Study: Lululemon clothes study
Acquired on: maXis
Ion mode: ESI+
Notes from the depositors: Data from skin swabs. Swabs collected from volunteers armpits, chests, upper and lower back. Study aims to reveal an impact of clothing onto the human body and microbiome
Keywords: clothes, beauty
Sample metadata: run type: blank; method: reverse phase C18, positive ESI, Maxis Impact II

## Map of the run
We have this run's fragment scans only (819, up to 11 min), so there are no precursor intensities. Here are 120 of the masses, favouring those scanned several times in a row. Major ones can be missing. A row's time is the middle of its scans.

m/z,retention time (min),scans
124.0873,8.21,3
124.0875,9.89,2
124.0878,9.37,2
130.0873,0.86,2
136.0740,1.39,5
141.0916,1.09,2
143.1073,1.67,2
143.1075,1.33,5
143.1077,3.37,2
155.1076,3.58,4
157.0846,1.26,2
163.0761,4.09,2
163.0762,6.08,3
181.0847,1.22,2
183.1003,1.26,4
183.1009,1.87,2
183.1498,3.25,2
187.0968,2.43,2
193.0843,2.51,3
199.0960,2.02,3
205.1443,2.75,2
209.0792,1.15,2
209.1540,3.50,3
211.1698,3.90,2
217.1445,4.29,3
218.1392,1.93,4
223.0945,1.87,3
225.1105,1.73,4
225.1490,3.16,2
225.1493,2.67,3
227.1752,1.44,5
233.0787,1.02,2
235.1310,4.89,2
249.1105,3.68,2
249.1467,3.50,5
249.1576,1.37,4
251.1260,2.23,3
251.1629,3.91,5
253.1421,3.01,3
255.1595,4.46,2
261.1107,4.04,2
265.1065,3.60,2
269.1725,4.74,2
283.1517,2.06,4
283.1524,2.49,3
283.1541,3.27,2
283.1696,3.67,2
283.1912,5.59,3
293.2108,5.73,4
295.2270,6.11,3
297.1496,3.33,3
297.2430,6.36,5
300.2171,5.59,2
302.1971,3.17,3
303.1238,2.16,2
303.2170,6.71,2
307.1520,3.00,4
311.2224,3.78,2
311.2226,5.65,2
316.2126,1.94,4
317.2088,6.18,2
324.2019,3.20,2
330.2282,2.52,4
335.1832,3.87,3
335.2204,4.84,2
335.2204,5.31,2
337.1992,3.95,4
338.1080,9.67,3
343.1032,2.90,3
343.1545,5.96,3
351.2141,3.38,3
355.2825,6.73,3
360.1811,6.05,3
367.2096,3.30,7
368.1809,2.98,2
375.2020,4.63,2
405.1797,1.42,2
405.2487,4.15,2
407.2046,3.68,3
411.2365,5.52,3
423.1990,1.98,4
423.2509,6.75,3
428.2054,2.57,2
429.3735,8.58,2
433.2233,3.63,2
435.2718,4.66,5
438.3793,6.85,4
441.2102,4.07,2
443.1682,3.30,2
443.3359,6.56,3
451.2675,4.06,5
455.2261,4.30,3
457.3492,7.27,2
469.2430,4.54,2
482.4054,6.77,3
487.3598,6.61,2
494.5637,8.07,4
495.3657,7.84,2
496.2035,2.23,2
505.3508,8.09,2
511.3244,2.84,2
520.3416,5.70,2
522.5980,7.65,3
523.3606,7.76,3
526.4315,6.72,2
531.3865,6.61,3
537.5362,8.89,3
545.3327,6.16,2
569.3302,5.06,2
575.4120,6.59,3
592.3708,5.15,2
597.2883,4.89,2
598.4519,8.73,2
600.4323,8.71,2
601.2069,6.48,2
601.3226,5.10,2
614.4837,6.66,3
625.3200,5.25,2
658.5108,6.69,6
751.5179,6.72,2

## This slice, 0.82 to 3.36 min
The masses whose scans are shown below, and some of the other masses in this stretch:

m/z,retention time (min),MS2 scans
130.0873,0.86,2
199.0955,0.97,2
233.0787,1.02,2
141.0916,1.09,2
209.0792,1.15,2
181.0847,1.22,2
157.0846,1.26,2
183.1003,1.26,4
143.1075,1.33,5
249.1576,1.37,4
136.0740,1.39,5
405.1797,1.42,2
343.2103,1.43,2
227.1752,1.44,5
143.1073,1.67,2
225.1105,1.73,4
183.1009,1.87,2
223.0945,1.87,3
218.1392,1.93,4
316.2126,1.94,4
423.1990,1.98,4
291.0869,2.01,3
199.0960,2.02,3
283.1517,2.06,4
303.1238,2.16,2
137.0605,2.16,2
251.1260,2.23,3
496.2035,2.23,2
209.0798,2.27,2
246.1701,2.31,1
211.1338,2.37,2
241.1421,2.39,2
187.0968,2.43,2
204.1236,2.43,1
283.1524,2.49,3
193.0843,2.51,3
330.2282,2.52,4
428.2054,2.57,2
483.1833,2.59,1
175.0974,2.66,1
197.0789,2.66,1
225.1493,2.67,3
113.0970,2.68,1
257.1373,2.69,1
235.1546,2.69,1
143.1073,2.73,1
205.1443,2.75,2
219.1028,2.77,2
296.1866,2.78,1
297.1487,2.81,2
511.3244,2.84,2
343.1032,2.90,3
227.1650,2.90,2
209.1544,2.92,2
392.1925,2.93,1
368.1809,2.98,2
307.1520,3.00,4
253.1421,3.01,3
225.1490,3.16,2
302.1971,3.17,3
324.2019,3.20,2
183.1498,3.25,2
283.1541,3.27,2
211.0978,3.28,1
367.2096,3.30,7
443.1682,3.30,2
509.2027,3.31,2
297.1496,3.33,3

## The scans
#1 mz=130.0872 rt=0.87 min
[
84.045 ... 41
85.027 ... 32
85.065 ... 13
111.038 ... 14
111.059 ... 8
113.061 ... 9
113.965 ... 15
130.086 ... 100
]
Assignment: The ion is C6H12NO2+.
Candidates for C6H11NO2 [M+H]+, with the chance of each:
- ethyl (E)-4-aminobut-2-enoate, CCOC(=O)C=CCN, p=0.04
- ethyl (Z)-3-aminobut-2-enoate, CCOC(=O)C=C(C)N, p=0.03
- ethyl 2-(aminomethyl)prop-2-enoate, C=C(CN)C(=O)OCC, p=0.03
- other, p=0.90
Annotated peaks:
- 84.045: C4H6NO+
- 85.027: C4H5O2+
- 85.065: C5H9O+
- 113.061: C6H9O2+
- 130.086: C6H12NO2+ precursor

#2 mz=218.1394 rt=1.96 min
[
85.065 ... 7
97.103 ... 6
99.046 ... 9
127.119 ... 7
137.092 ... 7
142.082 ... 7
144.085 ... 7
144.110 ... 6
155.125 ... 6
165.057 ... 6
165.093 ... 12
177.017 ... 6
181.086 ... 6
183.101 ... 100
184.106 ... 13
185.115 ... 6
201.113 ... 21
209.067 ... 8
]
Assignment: The ion is C10H20NO4+.
Annotated peaks:
- 85.065: C5H9O+
- 97.103: C7H13+
- 99.046: C5H7O2+
- 165.093: C10H13O2+
- 183.101: C10H15O3+
- 201.113: C10H17O4+

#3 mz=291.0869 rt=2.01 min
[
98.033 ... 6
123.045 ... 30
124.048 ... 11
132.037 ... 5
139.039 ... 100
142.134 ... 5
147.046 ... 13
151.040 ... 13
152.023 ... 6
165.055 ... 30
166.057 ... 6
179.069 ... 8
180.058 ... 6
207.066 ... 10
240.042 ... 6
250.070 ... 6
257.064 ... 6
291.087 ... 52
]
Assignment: The ion is C15H15O6+.
Annotated peaks:
- 123.045: C7H7O2+
- 139.039: C7H7O3+
- 147.046: C9H7O2+
- 151.040: C8H7O3+
- 165.055: C9H9O3+
- 179.069: C10H11O3+
- 207.066: C11H11O4+
- 291.087: C15H15O6+ precursor

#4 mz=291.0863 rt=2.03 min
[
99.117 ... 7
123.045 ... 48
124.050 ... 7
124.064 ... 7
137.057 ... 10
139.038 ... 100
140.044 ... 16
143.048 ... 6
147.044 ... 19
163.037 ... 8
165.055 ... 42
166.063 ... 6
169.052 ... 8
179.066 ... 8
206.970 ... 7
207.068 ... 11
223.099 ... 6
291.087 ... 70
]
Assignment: Formula C15H14O6, ion [M+H]+. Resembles epicatechin (Oc1cc(O)c2c(c1)OC(c1ccc(O)c(O)c1)C(O)C2) but not peak for peak; possibly an isomer. Ambiguous: 3`,4,4`,5,7-Pentahydroxyflavan (Oc1cc(O)c2c(c1)OC(c1ccc(O)c(O)c1)CC2O) fits too.
Annotated peaks:
- 123.045: C7H7O2+
- 139.038: C7H7O3+
- 143.048: C10H7O+
- 147.044: C9H7O2+
- 165.055: C9H9O3+
- 207.068: C11H11O4+
- 291.087: C15H15O6+ precursor

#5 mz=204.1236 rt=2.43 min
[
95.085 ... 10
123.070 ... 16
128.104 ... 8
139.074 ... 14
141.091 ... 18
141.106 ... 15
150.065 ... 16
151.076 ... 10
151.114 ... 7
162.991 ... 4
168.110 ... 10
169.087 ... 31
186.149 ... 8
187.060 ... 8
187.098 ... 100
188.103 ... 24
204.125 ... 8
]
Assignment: Ion C9H18NO4+, likely [M+NH4]+ of C9H14O4; structure open.
Candidates for C9H14O4 [M+NH4]+, with the chance of each:
- 5-(2-Methylpropyl)tetrahydro-2-oxo-3-furancarboxylic acid, CC(C)CC1CC(C(=O)O)C(=O)O1, p=0.11
- 5-Butyltetrahydro-2-oxo-3-furancarboxylic acid, CCCCC1CC(C(=O)O)C(=O)O1, p=0.05
- 3-(Carboxymethyl)-2,2-dimethylcyclobutanecarboxylic acid, CC1(C)C(CC(=O)O)CC1C(=O)O, p=0.03
- 4-butyl-5-oxooxolane-2-carboxylic acid, CCCCC1CC(C(=O)O)OC1=O, p=0.03
- other, p=0.78
Annotated peaks:
- 95.085: C7H11+
- 139.074: C8H11O2+
- 141.091: C8H13O2+
- 151.076: C9H11O2+
- 169.087: C9H13O3+
- 187.098: C9H15O4+
- 204.125: C9H18NO4+ precursor

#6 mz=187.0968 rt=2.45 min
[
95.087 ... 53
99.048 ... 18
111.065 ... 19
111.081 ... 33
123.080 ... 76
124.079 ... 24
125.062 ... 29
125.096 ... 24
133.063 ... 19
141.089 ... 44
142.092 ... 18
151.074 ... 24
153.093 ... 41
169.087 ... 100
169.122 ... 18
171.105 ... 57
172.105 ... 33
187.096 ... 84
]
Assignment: Appears at about the same time as scan 5, and the two masses fit one molecule, C9H14O4, as [M+NH4]+ there and [M+H]+ here. That would make the ion C9H15O4+.
Candidates for C9H14O4 [M+H]+, with the chance of each:
- 2-pentan-2-ylbut-2-enedioic acid, CCCC(C)C(=CC(=O)O)C(=O)O, p=0.14
- other, p=0.86
Annotated peaks:
- 95.087: C7H11+
- 111.081: C7H11O+
- 123.080: C8H11O+
- 125.062: C7H9O2+
- 125.096: C8H13O+
- 151.074: C9H11O2+
- 169.087: C9H13O3+
- 187.096: C9H15O4+ precursor

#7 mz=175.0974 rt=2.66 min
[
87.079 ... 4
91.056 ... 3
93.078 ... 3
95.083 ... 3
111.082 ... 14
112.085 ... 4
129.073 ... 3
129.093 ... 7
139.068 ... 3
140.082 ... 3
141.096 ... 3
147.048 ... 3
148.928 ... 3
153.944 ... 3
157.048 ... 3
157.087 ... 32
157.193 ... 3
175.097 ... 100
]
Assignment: Ion C8H15O4+, likely [M+H]+ of C8H14O4; structure open.
Annotated peaks:
- 87.079: C5H11O+
- 91.056: C7H7+
- 111.082: C7H11O+
- 157.087: C8H13O3+
- 175.097: C8H15O4+ precursor

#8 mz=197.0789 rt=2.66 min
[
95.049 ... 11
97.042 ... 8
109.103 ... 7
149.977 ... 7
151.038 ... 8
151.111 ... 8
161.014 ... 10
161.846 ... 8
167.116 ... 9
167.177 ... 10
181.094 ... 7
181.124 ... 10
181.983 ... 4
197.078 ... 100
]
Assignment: Appears at about the same time as scan 7, and together they fit one molecule, C8H14O4, as [M+H]+ there and [M+Na]+ here. That would make the ion C8H14NaO4+.

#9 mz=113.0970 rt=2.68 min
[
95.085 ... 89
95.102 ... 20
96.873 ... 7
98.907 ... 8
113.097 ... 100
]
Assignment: Ion C7H13O+, likely [M+H]+ of C7H12O; structure open. This scan alone may not settle the call.
Candidates for C7H12O [M+H]+, with the chance of each:
- 2-methylcyclohexanone, CC1CCCCC1=O, p=0.28
- 2-but-3-enyloxetane, C=CCCC1CCO1, p=0.04
- 5-Methyl-5-hexen-2-one, C=C(C)CCC(C)=O, p=0.04
- other, p=0.64
Annotated peaks:
- 95.085: C7H11+
- 113.097: C7H13O+ precursor

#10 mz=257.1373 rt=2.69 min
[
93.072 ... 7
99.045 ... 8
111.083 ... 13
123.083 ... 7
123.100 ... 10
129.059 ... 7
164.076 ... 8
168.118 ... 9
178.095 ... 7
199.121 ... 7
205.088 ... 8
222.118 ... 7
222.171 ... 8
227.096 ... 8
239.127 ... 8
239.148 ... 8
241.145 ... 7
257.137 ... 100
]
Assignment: Tentative composition C11H22NaO5+. Another ion of the same compound would help confirm this.

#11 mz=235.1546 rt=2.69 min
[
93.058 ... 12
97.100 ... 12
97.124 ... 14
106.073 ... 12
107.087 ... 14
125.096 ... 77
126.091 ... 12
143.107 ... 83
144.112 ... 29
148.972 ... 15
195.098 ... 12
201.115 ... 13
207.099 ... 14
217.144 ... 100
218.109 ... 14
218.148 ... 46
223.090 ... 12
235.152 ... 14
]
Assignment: Tentatively the lipid MG 8:0;O (C11H22O5, [M+H]+). This scan alone may not settle the call.
Annotated peaks:
- 97.100: C7H13+
- 107.087: C8H11+
- 125.096: C8H13O+
- 143.107: C8H15O2+
- 217.144: C11H21O4+
- 235.152: C11H23O5+ precursor

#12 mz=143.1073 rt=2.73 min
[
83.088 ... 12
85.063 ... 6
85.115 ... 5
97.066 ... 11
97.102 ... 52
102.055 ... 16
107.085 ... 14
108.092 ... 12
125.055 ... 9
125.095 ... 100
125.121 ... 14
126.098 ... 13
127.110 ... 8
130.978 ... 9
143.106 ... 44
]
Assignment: Ion C8H15O2+, likely [M+H]+ of C8H14O2; structure open.
Candidates for C8H14O2 [M+H]+, with the chance of each:
- CCCC1CCCC(=O)O1, p=0.20
- gamma-Octanolactone, CCCCC1CCC(=O)O1, p=0.12
- other, p=0.68
Annotated peaks:
- 85.063: C5H9O+
- 97.066: C6H9O+
- 97.102: C7H13+
- 107.085: C8H11+
- 125.095: C8H13O+
- 143.106: C8H15O2+ precursor

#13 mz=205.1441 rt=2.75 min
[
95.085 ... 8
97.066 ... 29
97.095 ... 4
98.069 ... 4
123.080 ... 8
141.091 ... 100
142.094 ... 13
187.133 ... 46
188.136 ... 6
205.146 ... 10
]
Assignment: Ion C10H21O4+, likely [M+H]+ of C10H20O4; structure open.
Annotated peaks:
- 95.085: C7H11+
- 97.066: C6H9O+
- 123.080: C8H11O+
- 141.091: C8H13O2+
- 187.133: C10H19O3+
- 205.146: C10H21O4+ precursor

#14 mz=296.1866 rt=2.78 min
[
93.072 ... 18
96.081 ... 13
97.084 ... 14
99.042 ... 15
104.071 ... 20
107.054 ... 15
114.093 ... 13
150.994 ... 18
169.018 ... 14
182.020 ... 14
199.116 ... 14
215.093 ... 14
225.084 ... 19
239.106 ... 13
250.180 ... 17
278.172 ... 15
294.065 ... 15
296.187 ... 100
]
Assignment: Tentative composition C16H26NO4+. Much of the strong signal is not assigned to this ion.

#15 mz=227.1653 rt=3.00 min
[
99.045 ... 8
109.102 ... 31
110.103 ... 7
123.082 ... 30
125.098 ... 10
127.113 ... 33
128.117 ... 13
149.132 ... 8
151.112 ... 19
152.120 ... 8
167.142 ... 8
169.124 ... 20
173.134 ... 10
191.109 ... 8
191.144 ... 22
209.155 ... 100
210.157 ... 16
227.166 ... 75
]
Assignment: The ion is C13H23O3+.
Annotated peaks:
- 99.045: C5H7O2+
- 109.102: C8H13+
- 123.082: C8H11O+
- 125.098: C8H13O+
- 127.113: C8H15O+
- 149.132: C11H17+
- 151.112: C10H15O+
- 167.142: C11H19O+
- 169.124: C10H17O2+
- 173.134: C13H17+
- 191.144: C13H19O+
- 209.155: C13H21O2+
- 227.166: C13H23O3+ precursor

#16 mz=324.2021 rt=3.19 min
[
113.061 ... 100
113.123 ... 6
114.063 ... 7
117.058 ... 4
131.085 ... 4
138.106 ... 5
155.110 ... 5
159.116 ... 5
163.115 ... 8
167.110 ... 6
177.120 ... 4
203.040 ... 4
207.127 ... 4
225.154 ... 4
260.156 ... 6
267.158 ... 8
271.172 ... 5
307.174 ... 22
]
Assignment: Tentative composition C14H30NO7+. The call may need more than this one scan.
Annotated peaks:
- 113.061: C6H9O2+
- 131.085: C10H11+
- 159.116: C12H15+
- 307.174: C14H27O7+

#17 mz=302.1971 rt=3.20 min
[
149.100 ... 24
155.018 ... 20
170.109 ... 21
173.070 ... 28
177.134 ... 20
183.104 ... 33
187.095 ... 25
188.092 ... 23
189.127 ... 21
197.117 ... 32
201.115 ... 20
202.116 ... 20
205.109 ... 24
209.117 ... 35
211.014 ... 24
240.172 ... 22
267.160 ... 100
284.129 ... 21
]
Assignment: The ion is C15H28NO5+. This scan alone may not settle the call.
Annotated peaks:
- 187.095: C9H15O4+
- 188.092: C8H14NO4+
- 189.127: C13H17O+
- 197.117: C11H17O3+
- 205.109: C9H17O5+
- 209.117: C12H17O3+
- 267.160: C15H23O4+

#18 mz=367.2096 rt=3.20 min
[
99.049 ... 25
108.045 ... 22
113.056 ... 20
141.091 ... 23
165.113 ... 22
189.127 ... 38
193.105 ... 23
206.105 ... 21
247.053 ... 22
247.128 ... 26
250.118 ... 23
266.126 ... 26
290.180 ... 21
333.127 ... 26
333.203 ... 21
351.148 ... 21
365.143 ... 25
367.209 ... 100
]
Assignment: Tentative composition C18H32NaO6+. Another ion of the same compound would help confirm this.

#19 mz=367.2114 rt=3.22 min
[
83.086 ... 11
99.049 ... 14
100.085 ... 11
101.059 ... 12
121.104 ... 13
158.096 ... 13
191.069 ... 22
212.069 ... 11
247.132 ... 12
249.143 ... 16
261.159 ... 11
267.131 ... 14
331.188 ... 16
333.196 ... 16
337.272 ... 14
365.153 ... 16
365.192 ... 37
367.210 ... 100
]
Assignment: Small ions: 83.086 C6H11+.

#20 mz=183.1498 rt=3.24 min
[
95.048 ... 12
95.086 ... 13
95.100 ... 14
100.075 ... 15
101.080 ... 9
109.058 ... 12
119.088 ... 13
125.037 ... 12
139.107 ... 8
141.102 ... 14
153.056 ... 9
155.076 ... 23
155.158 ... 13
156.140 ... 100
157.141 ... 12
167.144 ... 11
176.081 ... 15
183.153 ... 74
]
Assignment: Neutral losses: HCN to 156.140, C3H6 to 141.102. Small ions: 95.086 C7H11+. Ranked ion formulas (unconfirmed): C10H19N2O+, score 0.17.

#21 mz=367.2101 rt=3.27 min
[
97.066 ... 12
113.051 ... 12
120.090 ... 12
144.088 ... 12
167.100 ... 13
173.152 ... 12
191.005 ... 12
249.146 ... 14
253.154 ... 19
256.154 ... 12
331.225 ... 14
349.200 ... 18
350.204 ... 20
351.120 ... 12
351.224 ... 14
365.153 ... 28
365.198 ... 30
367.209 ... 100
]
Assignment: The ion is C18H32NaO6+. Another ion of the same compound would help confirm this.

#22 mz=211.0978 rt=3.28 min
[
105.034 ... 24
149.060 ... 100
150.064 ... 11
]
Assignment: [M+H]+ of C11H14O4, probably 2-(2-Hydroxyethoxy)ethyl benzoate, O=C(OCCOCCO)c1ccccc1.
Candidates for C11H14O4 [M+H]+, with the chance of each:
- 2-(2-Hydroxyethoxy)ethyl benzoate, O=C(OCCOCCO)c1ccccc1, p=0.76
- other, p=0.24
Annotated peaks:
- 105.034: C7H5O+ benzoyl
- 149.060: C9H9O2+ (piece *CCOC(=O)c1ccccc1)

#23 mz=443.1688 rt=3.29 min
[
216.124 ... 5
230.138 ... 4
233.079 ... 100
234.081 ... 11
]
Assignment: Appears at about the same time as scan 22, and together they fit one molecule, C11H14O4, as [M+H]+ there and [2M+Na]+ here. So this ion is probably C22H28NaO8+.

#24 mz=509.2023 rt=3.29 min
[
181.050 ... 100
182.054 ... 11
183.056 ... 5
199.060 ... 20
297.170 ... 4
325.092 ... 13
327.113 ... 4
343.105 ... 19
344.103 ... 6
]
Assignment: Ion C25H33O11+, likely [M+H]+ of C25H32O11; structure open.
Annotated peaks:
- 181.050: C9H9O4+
- 199.060: C9H11O5+
- 297.170: C16H25O5+
- 325.092: C15H17O8+
- 343.105: C15H19O9+

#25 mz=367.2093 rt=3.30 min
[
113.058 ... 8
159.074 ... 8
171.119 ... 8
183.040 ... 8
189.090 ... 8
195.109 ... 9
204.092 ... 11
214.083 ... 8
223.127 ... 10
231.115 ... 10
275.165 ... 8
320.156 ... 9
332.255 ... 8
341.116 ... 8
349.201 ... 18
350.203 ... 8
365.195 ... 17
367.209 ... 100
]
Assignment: Tentative composition C18H32NaO6+. Another ion of the same compound would help confirm this.

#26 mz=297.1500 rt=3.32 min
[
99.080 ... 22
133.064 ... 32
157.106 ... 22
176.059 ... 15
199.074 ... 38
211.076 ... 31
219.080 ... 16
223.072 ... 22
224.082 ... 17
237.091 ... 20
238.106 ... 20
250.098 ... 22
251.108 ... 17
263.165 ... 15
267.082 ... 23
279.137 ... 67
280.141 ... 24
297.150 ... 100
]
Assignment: Tentative composition C19H21O3+.

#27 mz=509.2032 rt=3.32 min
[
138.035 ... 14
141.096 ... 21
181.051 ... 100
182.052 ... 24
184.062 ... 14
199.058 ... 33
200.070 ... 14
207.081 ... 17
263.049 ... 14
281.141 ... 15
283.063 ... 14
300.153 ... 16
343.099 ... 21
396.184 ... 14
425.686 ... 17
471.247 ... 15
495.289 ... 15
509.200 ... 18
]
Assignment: Tentative composition C25H33O11+. This scan alone may not settle the call.

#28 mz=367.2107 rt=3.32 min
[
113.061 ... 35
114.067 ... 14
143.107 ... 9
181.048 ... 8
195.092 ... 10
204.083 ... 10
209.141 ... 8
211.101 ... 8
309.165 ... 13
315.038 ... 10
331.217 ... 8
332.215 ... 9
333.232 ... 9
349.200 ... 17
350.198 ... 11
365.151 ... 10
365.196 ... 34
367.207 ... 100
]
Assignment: Tentative composition C18H32NaO6+. Another ion of the same compound would help confirm this.

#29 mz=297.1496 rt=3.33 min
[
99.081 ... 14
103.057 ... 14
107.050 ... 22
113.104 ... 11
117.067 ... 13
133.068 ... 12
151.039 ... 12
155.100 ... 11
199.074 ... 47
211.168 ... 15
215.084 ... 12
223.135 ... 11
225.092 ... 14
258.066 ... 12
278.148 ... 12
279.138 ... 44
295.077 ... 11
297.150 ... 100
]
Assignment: Tentative composition C19H21O3+.

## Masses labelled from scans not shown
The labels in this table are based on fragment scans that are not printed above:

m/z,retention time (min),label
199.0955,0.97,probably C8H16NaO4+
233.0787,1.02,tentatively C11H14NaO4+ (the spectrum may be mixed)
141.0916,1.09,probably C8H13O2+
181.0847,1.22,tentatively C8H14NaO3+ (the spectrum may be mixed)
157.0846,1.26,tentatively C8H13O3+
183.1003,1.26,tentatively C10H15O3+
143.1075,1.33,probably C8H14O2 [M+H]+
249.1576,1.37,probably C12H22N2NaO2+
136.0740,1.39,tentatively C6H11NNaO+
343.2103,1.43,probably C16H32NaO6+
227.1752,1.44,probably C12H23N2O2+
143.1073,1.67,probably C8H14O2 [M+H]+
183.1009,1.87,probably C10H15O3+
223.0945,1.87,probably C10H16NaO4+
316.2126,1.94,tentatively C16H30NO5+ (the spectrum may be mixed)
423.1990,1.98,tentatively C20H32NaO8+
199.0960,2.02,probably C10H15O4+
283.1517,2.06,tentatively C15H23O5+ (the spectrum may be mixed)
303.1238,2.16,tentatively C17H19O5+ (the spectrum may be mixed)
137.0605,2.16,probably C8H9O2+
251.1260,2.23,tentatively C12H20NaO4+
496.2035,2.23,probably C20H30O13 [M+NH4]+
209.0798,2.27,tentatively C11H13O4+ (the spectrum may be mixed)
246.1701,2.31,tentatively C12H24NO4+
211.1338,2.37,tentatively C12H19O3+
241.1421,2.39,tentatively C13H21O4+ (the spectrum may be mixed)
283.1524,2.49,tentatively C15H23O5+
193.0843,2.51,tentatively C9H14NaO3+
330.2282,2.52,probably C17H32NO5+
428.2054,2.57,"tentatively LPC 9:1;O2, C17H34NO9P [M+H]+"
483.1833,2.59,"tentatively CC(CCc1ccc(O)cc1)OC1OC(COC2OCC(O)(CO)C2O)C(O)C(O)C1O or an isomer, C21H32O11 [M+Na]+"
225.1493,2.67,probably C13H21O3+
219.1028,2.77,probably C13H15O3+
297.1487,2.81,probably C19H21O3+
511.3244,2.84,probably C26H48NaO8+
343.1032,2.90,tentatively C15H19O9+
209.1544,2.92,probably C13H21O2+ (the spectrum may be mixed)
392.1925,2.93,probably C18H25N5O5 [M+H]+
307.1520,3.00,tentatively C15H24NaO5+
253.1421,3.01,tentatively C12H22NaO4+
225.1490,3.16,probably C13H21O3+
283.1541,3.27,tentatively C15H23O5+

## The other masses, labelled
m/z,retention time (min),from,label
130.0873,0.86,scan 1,C6H12NO2+
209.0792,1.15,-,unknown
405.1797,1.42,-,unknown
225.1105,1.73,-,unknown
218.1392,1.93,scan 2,C10H20NO4+
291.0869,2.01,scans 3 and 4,"tentatively epicatechin or an isomer, C15H14O6 [M+H]+"
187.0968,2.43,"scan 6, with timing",probably [M+H]+ of the molecule that gives 204.1236 (C9H14O4)
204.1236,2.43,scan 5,probably C9H14O4 [M+NH4]+
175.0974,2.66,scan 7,probably C8H14O4 [M+H]+
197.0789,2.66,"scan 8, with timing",probably [M+Na]+ of the molecule that gives 175.0974 (C8H14O4)
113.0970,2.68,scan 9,probably C7H12O [M+H]+
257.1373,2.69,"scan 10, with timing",probably [M+Na]+ of the molecule that gives 235.1546 (tentatively MG 8:0;O)
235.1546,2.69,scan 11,"tentatively MG 8:0;O, C11H22O5 [M+H]+"
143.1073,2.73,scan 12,probably C8H14O2 [M+H]+
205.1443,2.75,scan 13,probably C10H20O4 [M+H]+
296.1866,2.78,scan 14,tentatively C16H26NO4+ (the spectrum may be mixed)
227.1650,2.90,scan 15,C13H23O3+
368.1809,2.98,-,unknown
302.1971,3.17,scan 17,probably C15H28NO5+
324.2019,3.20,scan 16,tentatively C14H30NO7+
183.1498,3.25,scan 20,unknown
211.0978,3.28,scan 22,"likely 2-(2-Hydroxyethoxy)ethyl benzoate, C11H14O4 [M+H]+, usually a lab contaminant"
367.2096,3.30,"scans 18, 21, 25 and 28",tentatively C18H32NaO6+
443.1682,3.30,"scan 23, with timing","probably [2M+Na]+ of the molecule that gives 211.0978 (likely 2-(2-Hydroxyethoxy)ethyl benzoate), usually a lab contaminant"
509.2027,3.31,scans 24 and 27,probably C25H32O11 [M+H]+
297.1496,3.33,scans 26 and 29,tentatively C19H21O3+

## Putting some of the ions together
- At 2.43 min, 2 masses probably come from one molecule, C9H14O4: 204.1236 [M+NH4]+ and 187.0968 [M+H]+.
- At 2.66 min, 2 masses probably come from one molecule, C8H14O4: 175.0974 [M+H]+ and 197.0789 [M+Na]+.
- At 2.69 min, 2 masses probably come from one molecule, tentatively MG 8:0;O (C11H22O5): 235.1546 [M+H]+ and 257.1373 [M+Na]+.
- At 3.28 min, 2 masses probably come from one molecule, likely 2-(2-Hydroxyethoxy)ethyl benzoate (C11H14O4), usually a lab contaminant: 211.0978 [M+H]+ and 443.1682 [2M+Na]+.